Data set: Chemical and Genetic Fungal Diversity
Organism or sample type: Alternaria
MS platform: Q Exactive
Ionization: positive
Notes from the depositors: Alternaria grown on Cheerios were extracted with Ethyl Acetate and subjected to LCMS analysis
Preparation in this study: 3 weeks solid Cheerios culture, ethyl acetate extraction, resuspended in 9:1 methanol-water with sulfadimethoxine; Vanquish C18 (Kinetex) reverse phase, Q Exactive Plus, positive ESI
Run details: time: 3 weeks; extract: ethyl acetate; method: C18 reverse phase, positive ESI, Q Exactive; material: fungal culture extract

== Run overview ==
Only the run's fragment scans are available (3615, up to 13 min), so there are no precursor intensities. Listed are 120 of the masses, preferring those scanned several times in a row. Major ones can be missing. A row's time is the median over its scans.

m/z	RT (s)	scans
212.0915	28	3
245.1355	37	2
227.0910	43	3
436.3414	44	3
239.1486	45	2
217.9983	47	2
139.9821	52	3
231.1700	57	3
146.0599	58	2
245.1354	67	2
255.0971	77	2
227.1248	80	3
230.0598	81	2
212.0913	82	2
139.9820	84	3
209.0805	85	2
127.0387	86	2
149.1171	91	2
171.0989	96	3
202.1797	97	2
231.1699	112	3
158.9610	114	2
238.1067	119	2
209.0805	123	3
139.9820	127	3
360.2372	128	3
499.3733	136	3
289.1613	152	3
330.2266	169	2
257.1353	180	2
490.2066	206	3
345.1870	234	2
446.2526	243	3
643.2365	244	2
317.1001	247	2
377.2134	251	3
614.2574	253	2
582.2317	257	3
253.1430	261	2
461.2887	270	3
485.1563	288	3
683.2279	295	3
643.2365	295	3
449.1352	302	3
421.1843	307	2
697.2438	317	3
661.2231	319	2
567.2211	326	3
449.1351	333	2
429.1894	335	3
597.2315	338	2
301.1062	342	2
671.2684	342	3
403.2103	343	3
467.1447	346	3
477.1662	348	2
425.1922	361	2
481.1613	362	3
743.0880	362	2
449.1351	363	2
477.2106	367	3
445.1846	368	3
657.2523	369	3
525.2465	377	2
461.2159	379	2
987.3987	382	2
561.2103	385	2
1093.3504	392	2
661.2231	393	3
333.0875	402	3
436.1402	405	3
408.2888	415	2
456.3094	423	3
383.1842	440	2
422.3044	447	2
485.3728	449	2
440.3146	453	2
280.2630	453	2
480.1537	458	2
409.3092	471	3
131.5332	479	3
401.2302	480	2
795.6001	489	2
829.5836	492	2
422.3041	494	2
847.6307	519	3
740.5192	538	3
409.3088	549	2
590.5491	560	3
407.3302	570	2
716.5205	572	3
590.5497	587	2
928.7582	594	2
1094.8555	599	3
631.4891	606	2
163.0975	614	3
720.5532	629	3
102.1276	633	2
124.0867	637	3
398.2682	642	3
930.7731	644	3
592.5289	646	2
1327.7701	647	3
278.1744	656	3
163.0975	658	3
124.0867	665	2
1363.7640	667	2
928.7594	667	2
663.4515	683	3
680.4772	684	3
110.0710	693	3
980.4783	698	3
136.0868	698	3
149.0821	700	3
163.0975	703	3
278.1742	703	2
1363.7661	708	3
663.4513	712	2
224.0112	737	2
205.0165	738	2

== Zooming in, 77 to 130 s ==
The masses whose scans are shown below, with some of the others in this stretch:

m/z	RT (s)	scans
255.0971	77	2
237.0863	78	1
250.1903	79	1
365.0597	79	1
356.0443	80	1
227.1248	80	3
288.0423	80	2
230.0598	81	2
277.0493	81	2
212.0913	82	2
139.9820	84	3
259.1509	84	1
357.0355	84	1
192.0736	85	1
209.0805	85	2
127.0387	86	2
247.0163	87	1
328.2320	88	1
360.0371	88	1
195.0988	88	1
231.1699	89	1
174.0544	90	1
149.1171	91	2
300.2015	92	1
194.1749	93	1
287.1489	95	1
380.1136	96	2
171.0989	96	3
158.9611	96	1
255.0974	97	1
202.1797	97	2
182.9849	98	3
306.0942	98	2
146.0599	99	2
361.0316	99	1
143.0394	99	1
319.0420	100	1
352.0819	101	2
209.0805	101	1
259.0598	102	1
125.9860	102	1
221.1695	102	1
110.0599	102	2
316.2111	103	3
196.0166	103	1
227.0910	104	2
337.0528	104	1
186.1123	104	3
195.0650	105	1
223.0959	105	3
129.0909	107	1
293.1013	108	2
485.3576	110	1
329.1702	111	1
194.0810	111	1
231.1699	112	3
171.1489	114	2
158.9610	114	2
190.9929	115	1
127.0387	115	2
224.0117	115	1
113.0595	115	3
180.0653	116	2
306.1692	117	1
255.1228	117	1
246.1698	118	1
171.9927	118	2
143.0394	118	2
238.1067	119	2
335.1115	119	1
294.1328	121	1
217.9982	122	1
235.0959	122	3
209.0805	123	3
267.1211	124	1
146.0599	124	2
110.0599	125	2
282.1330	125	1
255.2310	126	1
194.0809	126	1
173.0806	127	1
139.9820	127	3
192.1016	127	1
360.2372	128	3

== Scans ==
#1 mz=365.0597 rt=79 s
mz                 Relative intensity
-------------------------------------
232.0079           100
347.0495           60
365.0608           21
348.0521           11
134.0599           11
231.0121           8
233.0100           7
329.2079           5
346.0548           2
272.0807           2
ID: Neutral losses: H2O to 347.0495. Formula candidates: C15H13N2O9+, score 0.59. The first would be C15H12N2O9 as [M+H]+. If C15H13N2O9+: fragment formulas: 347.0495 C15H11N2O8+, 232.0079 C7H6NO8+, 231.0121 C8H7O8+, 134.0599 C8H8NO+. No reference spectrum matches.

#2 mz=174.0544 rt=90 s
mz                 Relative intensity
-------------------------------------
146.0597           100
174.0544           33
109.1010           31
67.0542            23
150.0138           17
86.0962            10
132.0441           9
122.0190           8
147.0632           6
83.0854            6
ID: C10H8NO2+; most likely C10H7NO2 as [M+H]+. No structure assigned.
Peak formulas, by exact mass:
- 132.0441 = C8H6NO+ loss of C2H2O
- 146.0597 = C9H8NO+ loss of CO
- 174.0544 = precursor

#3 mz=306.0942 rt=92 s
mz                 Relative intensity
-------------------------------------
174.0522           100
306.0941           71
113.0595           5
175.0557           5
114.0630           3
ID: Ion formula C13H17NNaO6+; adduct and structure open. Another ion of the same compound would help confirm this.
Peak formulas, by exact mass:
- 113.0595 = C6H9O2+ loss of C7H8NNaO4
- 174.0522 = C8H9NNaO2+ loss of C5H8O4
- 306.0941 = precursor

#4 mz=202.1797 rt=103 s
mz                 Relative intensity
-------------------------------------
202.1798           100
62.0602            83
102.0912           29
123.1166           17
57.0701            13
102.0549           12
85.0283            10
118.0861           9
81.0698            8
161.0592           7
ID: C11H24NO2+; most likely C11H23NO2 as [M+H]+. No structure assigned.
Peak formulas, by exact mass:
- 57.0701 = C4H9+ loss of C7H15NO2
- 62.0602 = C2H8NO+ loss of C9H16O
- 81.0698 = C6H9+
- 85.0283 = C4H5O2+
- 102.0549 = C4H8NO2+ loss of C7H16
- 102.0912 = C5H12NO+ loss of C6H12O
- 118.0861 = C5H12NO2+ loss of C6H12
- 123.1166 = C9H15+
- 202.1798 = precursor
Candidates for C11H23NO2 [M+H]+, with the chance of each:
- 26% N-(2-hydroxyethyl)nonanamide, CCCCCCCCC(=O)NCCO
- 12% 4-Hydroxy-1-(2-hydroxyethyl)-2,2,6,6-tetramethylpiperidine, CC1(C)CC(O)CC(C)(C)N1CCO
- 62% none of these

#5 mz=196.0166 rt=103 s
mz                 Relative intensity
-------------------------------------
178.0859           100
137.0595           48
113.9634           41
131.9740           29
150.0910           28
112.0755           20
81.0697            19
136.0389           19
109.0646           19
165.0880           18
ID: No formula scored well. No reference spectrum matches.

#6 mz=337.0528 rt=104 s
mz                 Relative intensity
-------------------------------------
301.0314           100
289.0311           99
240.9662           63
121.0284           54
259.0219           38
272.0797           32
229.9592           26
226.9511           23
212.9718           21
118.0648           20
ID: Likely metal adduct ion.

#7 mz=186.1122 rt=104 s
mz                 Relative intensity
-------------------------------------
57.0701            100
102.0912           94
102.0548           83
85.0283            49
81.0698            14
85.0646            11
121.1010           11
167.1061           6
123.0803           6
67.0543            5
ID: C9H16NO3+; most likely C9H15NO3 as [M+H]+. No structure assigned.
Peak formulas, by exact mass:
- 57.0701 = C4H9+ loss of C5H7NO3
- 67.0543 = C5H7+ loss of C4H9NO3
- 81.0698 = C6H9+ loss of C3H7NO3
- 85.0283 = C4H5O2+ loss of C5H11NO
- 85.0646 = C5H9O+ loss of C4H7NO2
- 102.0548 = C4H8NO2+ loss of C5H8O
- 102.0912 = C5H12NO+ loss of C4H4O2
- 123.0803 = C8H11O+ loss of CH5NO2
Candidates for C9H15NO3 [M+H]+, with the chance of each:
- 7% CC(=O)CC(=O)NC(=O)CC(C)C (in silico)
- 6% 2-methyl-N-(3-oxobutanoyl)butanamide, CCC(C)C(=O)NC(=O)CC(C)=O
- 4% N-(3-oxobutanoyl)pentanamide, CCCCC(=O)NC(=O)CC(C)=O
- 83% none of these

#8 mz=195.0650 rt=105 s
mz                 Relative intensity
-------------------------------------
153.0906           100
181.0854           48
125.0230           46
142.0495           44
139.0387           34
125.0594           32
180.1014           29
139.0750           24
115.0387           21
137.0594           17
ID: C10H11O4+; most likely C10H10O4 as [M+H]+. No structure assigned. Much of the strong signal is not assigned to this ion.

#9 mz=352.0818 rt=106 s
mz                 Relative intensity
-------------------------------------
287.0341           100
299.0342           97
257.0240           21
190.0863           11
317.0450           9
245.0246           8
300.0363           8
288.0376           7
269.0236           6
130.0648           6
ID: Tentatively CC(=O)Nc1ccc(C(O)C(CO)NC(=O)C(Cl)Cl)cc1 (C13H16Cl2N2O4, [M+NH4]+). Class: Benzene and substituted derivatives.
Peak formulas, by exact mass:
- 130.0648 = C9H8N+
- 190.0863 = C11H12NO2+
- 245.0246 = C10H11Cl2N2O+ loss of C3H9NO3
- 257.0240 = C11H11Cl2N2O+
- 269.0236 = C12H11Cl2N2O+
- 287.0341 = C12H13Cl2N2O2+
- 299.0342 = C13H13Cl2N2O2+ loss of 2 H2O + NH3
- 317.0450 = C13H15Cl2N2O3+ loss of H2O + NH3
Candidates for C13H16Cl2N2O4 [M+NH4]+, with the chance of each:
- 67% CC(=O)Nc1ccc(C(O)C(CO)NC(=O)C(Cl)Cl)cc1
- 3% CC(=O)Nc1cccc(C(O)C(CO)NC(=O)C(Cl)Cl)c1 (in silico)
- 30% none of these

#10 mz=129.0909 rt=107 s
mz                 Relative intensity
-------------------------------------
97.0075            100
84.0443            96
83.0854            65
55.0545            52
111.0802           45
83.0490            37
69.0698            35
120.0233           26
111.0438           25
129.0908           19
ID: Neutral losses: H2O to 111.0802, CH2O2 to 83.0854, C2H6O to 83.0490, C2H4O2 to 69.0698. Small ions: 111.0802 C7H11O+, 84.0443 C4H6NO+, 83.0854 C6H11+, 83.0490 C5H7O+, 69.0698 C5H9+, 55.0545 C4H7+. Often a marker: 84.0443 (glutamate or glutamine fragment); isomers are possible. No formula scored well. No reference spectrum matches.

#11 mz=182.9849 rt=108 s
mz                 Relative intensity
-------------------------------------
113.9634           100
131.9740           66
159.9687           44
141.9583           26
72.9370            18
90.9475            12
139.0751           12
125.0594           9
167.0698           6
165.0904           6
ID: Likely inorganic or metal-containing ion.

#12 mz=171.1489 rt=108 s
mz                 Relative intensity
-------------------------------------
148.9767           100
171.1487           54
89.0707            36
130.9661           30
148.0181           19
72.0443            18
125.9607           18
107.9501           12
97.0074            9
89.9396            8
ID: Ion formula probably C9H19N2O+. Much of the strong signal is not assigned to this ion.

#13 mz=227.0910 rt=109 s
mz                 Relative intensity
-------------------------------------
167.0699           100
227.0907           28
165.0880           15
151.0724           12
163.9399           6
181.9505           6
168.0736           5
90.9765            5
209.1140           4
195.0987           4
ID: Ion formula probably C11H15O5+.
Peak formulas, by exact mass:
- 167.0699 = C9H11O3+ loss of C2H4O2
- 227.0907 = precursor

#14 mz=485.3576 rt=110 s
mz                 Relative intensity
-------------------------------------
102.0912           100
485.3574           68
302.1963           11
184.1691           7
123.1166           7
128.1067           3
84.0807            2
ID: Likely CC1(C)CC(OC(=O)CCC(=O)OC2CC(C)(C)N(CCO)C(C)(C)C2)CC(C)(C)N1CCO (C26H48N2O6, [M+H]+). Class: Piperidines.
Peak formulas, by exact mass:
- 102.0912 = C5H12NO+
- 123.1166 = C9H15+
- 184.1691 = C11H22NO+ (piece *C1CC(C)(C)N(CCO)C(C)(C)C1)
- 302.1963 = C15H28NO5+ (piece *OC(=O)CCC(=O)OC1CC(C)(C)N(CCO)C(C)(C)C1)
- 485.3574 = precursor
Candidates for C26H48N2O6 [M+H]+, with the chance of each:
- 72% CC1(C)CC(OC(=O)CCC(=O)OC2CC(C)(C)N(CCO)C(C)(C)C2)CC(C)(C)N1CCO
- 4% CCON1C(C)(C)CC(OC(=O)CCC(=O)OC2CC(C)(C)N(OCC)C(C)(C)C2)CC1(C)C
- 24% none of these

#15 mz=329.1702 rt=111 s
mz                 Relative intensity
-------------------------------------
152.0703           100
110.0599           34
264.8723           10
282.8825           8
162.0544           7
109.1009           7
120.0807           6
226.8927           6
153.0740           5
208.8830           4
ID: Ion formula C15H25N2O6+; adduct and structure open.
Peak formulas, by exact mass:
- 109.1009 = C8H13+
- 110.0599 = C6H8NO+
- 120.0807 = C8H10N+
- 152.0703 = C8H10NO2+ loss of C7H15NO4
- 162.0544 = C9H8NO2+

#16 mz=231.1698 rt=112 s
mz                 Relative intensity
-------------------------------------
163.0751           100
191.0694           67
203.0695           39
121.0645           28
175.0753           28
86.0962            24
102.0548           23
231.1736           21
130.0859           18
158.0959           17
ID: Ion formula probably C11H23N2O3+. A better scan would help confirm this.

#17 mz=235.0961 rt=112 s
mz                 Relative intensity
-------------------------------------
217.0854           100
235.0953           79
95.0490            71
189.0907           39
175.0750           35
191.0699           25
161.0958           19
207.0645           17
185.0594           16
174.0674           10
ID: C13H15O4+; most likely C13H14O4 as [M+H]+. No structure assigned.
Peak formulas, by exact mass:
- 95.0490 = C6H7O+ loss of C7H8O3
- 161.0958 = C11H13O+ loss of C2H2O3
- 175.0750 = C11H11O2+ loss of C2H4O2
- 185.0594 = C12H9O2+
- 189.0907 = C12H13O2+ loss of CH2O2
- 191.0699 = C11H11O3+ loss of C2H4O
- 207.0645 = C11H11O4+ loss of C2H4
- 217.0854 = C13H13O3+ loss of H2O
- 235.0953 = precursor

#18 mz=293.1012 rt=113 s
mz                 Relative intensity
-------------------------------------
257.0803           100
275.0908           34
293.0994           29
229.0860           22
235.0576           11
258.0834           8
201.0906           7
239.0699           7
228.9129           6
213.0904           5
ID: C15H16O6, [M+H]+: Altenuene or an isomer (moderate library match). COc1cc(O)c2c(c1)C1=CC(O)C(O)CC1(C)OC2=O. (Organoheterocyclic compounds > Benzopyrans).
Peak formulas, by exact mass:
- 201.0906 = C13H13O2+ loss of C2H4O4
- 213.0904 = C14H13O2+ loss of CH4O4
- 229.0860 = C14H13O3+ loss of CH2O2 + H2O
- 239.0699 = C15H11O3+ loss of 3 H2O
- 257.0803 = C15H13O4+ loss of 2 H2O
- 275.0908 = C15H15O5+ loss of H2O
- 293.0994 = precursor

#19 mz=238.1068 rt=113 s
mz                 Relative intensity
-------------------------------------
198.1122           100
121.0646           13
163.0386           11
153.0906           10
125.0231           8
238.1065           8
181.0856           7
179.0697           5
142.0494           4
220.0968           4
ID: C12H16NO4+; most likely C12H15NO4 as [M+H]+. No structure assigned. Class: Carboxylic acids and derivatives.
Peak formulas, by exact mass:
- 121.0646 = C8H9O+ loss of C4H7NO3
- 125.0231 = C6H5O3+ loss of C6H11NO
- 142.0494 = C6H8NO3+ loss of C6H8O
- 153.0906 = C9H13O2+ loss of C3H3NO2
- 163.0386 = C9H7O3+ loss of C3H9NO
- 179.0697 = C10H11O3+ loss of C2H5NO
- 181.0856 = C10H13O3+ loss of C2H3NO
- 220.0968 = C12H14NO3+ loss of H2O
- 238.1065 = precursor

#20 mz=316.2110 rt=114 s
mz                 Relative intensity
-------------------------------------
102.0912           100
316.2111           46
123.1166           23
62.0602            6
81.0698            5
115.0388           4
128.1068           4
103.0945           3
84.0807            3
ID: C16H30NO5+; most likely C16H29NO5 as [M+H]+. No structure assigned. Class: Fatty Acyls.
Peak formulas, by exact mass:
- 62.0602 = C2H8NO+
- 81.0698 = C6H9+
- 102.0912 = C5H12NO+
- 115.0388 = C5H7O3+
- 123.1166 = C9H15+ loss of C7H15NO5
- 316.2111 = precursor
Candidates for C16H29NO5 [M+H]+, with the chance of each:
- 11% COC(=O)CCC(=O)OCCN1C(C)(C)CC(O)CC1(C)C
- 3% CC1(C)CC(OC(=O)CCCC(=O)O)CC(C)(C)N1CCO (in silico)
- 3% COC(=O)CCC(=O)OC1CC(C)(C)N(CCO)C(C)(C)C1 (in silico)
- 83% none of these

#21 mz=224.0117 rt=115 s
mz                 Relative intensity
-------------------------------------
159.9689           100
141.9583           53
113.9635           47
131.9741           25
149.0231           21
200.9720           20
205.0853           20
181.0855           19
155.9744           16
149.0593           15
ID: Reads as iron adduct ion (FeC7H10N3O2+).

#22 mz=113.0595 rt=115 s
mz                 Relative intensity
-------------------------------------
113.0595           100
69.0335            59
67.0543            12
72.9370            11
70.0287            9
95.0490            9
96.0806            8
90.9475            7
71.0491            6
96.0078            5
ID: Ion formula C6H9O2+; adduct and structure open.
Peak formulas, by exact mass:
- 67.0543 = C5H7+ loss of CH2O2
- 69.0335 = C4H5O+ loss of C2H4O
- 71.0491 = C4H7O+ loss of C2H2O
- 95.0490 = C6H7O+ loss of H2O
- 113.0595 = precursor
Candidates for C6H10O3 [M+H-H2O]+, with the chance of each:
- 14% (Hydroxyethyl)methacrylate, C=C(C)C(=O)OCCO
- 86% none of these

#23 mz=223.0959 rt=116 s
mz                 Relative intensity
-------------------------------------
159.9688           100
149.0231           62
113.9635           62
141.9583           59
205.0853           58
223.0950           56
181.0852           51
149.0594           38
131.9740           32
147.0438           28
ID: C12H15O4+; most likely C12H14O4 as [M+H]+. No structure assigned.

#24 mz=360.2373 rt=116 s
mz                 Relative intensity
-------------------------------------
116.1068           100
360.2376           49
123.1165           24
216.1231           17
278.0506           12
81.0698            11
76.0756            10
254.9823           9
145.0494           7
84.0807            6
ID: C18H34NO6+; most likely C18H33NO6 as [M+H]+. No structure assigned.
Peak formulas, by exact mass:
- 76.0756 = C3H10NO+
- 81.0698 = C6H9+
- 84.0807 = C5H10N+
- 116.1068 = C6H14NO+
- 123.1165 = C9H15+
- 145.0494 = C6H9O4+
- 216.1231 = C10H18NO4+ loss of C8H16O2
- 360.2376 = precursor

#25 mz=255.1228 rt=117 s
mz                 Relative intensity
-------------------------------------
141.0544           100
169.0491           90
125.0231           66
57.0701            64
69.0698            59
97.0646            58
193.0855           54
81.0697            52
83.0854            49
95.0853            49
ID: C13H19O5+; most likely C13H18O5 as [M+H]+. No structure assigned.
Peak formulas, by exact mass:
- 57.0701 = C4H9+ loss of C9H10O5
- 69.0698 = C5H9+ loss of C8H10O5
- 81.0697 = C6H9+ loss of C7H10O5
- 83.0854 = C6H11+ loss of C7H8O5
- 95.0853 = C7H11+ loss of C6H8O5
- 97.0646 = C6H9O+ loss of C7H10O4
- 125.0231 = C6H5O3+ loss of C7H14O2
- 141.0544 = C7H9O3+ loss of C6H10O2
- 169.0491 = C8H9O4+ loss of C5H10O
- 193.0855 = C11H13O3+ loss of C2H6O2

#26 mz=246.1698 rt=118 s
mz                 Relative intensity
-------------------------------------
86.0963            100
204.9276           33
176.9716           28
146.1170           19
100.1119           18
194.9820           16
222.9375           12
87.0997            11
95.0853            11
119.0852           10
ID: Ion formula C12H24NO4+; adduct and structure open. A better scan would help confirm this.
Peak formulas, by exact mass:
- 95.0853 = C7H11+ loss of C5H13NO4
- 119.0852 = C9H11+

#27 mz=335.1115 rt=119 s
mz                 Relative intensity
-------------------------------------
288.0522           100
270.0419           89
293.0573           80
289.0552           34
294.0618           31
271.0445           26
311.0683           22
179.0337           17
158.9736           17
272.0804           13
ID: Reads as calcium adduct ion (CaC12H22N3O4Na+).

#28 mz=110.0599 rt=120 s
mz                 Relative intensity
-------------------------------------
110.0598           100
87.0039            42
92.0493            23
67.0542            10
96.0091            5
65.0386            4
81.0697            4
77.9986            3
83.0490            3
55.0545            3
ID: C6H8NO+; most likely C6H7NO as [M+H]+. No structure assigned.

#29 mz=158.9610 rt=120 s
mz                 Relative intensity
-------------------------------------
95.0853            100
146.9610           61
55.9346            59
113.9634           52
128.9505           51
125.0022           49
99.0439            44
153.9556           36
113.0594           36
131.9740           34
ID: Reads as iron adduct ion (FeC3H5NO3+).

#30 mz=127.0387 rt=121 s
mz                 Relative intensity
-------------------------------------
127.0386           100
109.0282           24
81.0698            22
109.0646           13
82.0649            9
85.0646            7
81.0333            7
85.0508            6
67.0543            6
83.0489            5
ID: Neutral losses: H2O to 109.0282, CO2 to 83.0489, CH2O2 to 81.0333. Small ions: 109.0282 C6H5O2+, 83.0489 C5H7O+, 81.0333 C5H5O+, 67.0543 C5H7+. No formula scored well. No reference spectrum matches.

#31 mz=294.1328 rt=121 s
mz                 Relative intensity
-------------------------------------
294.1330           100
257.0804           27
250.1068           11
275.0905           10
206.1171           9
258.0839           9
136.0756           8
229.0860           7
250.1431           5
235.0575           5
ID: Ion formula probably C15H20NO5+.

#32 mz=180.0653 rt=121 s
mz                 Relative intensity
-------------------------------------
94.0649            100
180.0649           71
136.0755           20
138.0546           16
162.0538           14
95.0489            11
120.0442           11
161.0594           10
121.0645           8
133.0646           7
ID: Ion formula C9H10NO3+; adduct and structure open. Class: Benzene and substituted derivatives.
Peak formulas, by exact mass:
- 94.0649 = C6H8N+ loss of C3H2O3
- 95.0489 = C6H7O+ loss of C3H3NO2
- 120.0442 = C7H6NO+ loss of C2H4O2
- 121.0645 = C8H9O+ loss of CHNO2
- 136.0755 = C8H10NO+ loss of CO2
- 138.0546 = C7H8NO2+ loss of C2H2O
- 162.0538 = C9H8NO2+ loss of H2O
- 180.0649 = precursor

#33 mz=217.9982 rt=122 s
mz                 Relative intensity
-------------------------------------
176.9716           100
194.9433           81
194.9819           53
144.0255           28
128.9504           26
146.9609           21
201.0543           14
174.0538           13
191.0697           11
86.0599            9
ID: Reads as iron adduct ion (FeC5H10N2O4+).

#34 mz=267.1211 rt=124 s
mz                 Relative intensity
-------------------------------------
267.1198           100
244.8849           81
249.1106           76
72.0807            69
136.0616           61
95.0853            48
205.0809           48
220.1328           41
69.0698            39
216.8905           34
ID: C12H20NaO5+; most likely C12H20O5 as [M+Na]+. No structure assigned.

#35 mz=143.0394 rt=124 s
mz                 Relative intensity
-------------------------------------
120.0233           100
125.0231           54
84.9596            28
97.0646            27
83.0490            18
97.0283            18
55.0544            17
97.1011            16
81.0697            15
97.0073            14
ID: Small ions: 97.0646 C6H9O+, 83.0490 C5H7O+, 81.0697 C6H9+. No formula scored well. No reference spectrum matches.

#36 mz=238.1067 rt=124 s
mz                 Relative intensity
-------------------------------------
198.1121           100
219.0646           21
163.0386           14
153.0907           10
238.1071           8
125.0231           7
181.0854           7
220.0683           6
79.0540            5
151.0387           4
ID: Ion formula C12H16NO4+; adduct and structure open.
Peak formulas, by exact mass:
- 79.0540 = C6H7+ loss of C6H9NO4
- 125.0231 = C6H5O3+ loss of C6H11NO
- 151.0387 = C8H7O3+ loss of C4H9NO
- 153.0907 = C9H13O2+ loss of C3H3NO2
- 163.0386 = C9H7O3+ loss of C3H9NO
- 181.0854 = C10H13O3+ loss of C2H3NO
- 238.1071 = precursor

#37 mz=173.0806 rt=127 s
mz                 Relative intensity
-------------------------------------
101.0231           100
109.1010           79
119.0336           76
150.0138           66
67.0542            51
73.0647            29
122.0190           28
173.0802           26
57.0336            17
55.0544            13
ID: Ion formula C8H13O4+; adduct and structure open.
Peak formulas, by exact mass:
- 55.0544 = C4H7+ loss of C4H6O4
- 57.0336 = C3H5O+ loss of C5H8O3
- 67.0542 = C5H7+ loss of C3H6O4
- 73.0647 = C4H9O+ loss of C4H4O3
- 101.0231 = C4H5O3+ loss of C4H8O
- 119.0336 = C4H7O4+ loss of C4H6
- 173.0802 = precursor

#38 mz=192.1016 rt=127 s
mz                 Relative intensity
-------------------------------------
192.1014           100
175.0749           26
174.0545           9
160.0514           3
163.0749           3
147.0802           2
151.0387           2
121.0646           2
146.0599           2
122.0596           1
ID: Ion formula C11H14NO2+; adduct and structure open.
Peak formulas, by exact mass:
- 121.0646 = C8H9O+ loss of C3H5NO
- 122.0596 = C7H8NO+ loss of C4H6O
- 146.0599 = C9H8NO+ loss of C2H6O
- 147.0802 = C10H11O+ loss of CH3NO
- 160.0514 = C10H8O2+•
- 163.0749 = C10H11O2+ loss of CH3N
- 175.0749 = C11H11O2+ loss of NH3
- 192.1014 = precursor

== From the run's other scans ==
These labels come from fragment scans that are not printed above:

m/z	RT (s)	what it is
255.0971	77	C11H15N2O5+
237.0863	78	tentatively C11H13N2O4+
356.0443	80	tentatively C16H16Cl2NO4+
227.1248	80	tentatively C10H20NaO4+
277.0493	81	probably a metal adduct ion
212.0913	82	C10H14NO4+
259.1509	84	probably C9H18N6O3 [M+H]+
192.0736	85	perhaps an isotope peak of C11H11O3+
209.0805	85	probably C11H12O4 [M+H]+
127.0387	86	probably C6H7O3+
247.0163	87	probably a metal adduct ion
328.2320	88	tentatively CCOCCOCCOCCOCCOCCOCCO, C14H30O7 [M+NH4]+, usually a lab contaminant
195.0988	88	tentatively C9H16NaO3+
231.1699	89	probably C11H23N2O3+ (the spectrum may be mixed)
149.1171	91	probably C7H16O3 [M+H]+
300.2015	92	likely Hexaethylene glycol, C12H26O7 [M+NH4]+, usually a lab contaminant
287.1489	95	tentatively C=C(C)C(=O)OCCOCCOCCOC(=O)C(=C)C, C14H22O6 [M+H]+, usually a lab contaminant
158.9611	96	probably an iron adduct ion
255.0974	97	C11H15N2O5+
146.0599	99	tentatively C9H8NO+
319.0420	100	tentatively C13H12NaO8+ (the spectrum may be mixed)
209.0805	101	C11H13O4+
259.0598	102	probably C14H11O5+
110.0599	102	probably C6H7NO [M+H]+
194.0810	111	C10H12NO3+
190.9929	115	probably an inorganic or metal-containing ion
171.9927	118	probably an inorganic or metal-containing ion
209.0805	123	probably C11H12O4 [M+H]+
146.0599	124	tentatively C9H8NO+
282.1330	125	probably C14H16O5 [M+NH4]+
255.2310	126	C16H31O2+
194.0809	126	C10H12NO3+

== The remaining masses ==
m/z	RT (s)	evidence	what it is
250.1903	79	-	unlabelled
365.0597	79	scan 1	unlabelled
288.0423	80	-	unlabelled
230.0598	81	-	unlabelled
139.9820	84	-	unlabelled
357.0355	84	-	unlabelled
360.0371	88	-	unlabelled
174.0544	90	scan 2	probably C10H7NO2 [M+H]+
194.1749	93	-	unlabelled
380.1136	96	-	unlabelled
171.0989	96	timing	probably [M+Na]+ of the molecule that gives 149.1171 (C7H16O3)
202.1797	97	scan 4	probably C11H23NO2 [M+H]+
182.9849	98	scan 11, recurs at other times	probably an inorganic or metal-containing ion (perhaps background, or a peak's tail)
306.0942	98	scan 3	probably C13H17NNaO6+
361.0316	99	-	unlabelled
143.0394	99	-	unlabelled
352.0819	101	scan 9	tentatively CC(=O)Nc1ccc(C(O)C(CO)NC(=O)C(Cl)Cl)cc1, C13H16Cl2N2O4 [M+NH4]+
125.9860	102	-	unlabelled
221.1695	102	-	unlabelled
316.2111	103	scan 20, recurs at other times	probably C16H29NO5 [M+H]+ (perhaps background, or a peak's tail)
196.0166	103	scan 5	unlabelled
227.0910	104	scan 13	tentatively C11H15O5+
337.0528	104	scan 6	probably a metal adduct ion
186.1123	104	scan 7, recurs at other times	probably C9H15NO3 [M+H]+ (perhaps background, or a peak's tail)
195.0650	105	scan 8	probably C10H10O4 [M+H]+ (the spectrum may be mixed)
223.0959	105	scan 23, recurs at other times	probably C12H14O4 [M+H]+ (perhaps background, or a peak's tail)
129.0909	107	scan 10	unlabelled
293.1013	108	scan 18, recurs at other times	tentatively Altenuene or an isomer, C15H16O6 [M+H]+ (perhaps background, or a peak's tail)
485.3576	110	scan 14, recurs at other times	likely CC1(C)CC(OC(=O)CCC(=O)OC2CC(C)(C)N(CCO)C(C)(C)C2)CC(C)(C)N1CCO, C26H48N2O6 [M+H]+, usually a lab contaminant (perhaps background, or a peak's tail)
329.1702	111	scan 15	C15H25N2O6+
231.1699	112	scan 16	tentatively C11H23N2O3+
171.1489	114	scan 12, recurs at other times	tentatively C9H19N2O+ (the spectrum may be mixed) (perhaps background, or a peak's tail)
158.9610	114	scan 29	probably an iron adduct ion
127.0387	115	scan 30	unlabelled
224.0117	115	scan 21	probably an iron adduct ion
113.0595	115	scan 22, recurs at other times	C6H9O2+ (perhaps background, or a peak's tail)
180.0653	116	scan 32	C9H10NO3+
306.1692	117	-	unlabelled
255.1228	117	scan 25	probably C13H18O5 [M+H]+
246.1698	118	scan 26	probably C12H24NO4+
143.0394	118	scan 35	unlabelled
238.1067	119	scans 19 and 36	probably C12H15NO4 [M+H]+
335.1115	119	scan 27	probably a calcium adduct ion
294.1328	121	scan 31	tentatively C15H20NO5+
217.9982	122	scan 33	probably an iron adduct ion
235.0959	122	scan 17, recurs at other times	probably C13H14O4 [M+H]+ (perhaps background, or a peak's tail)
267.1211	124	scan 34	probably C12H20O5 [M+Na]+
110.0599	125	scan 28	probably C6H7NO [M+H]+
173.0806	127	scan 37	C8H13O4+
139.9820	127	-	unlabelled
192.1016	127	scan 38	C11H14NO2+
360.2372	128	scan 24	probably C18H33NO6 [M+H]+

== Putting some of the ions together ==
- At 91 s, 2 masses probably come from one molecule, C7H16O3: 149.1171 [M+H]+ and 171.0989 [M+Na]+.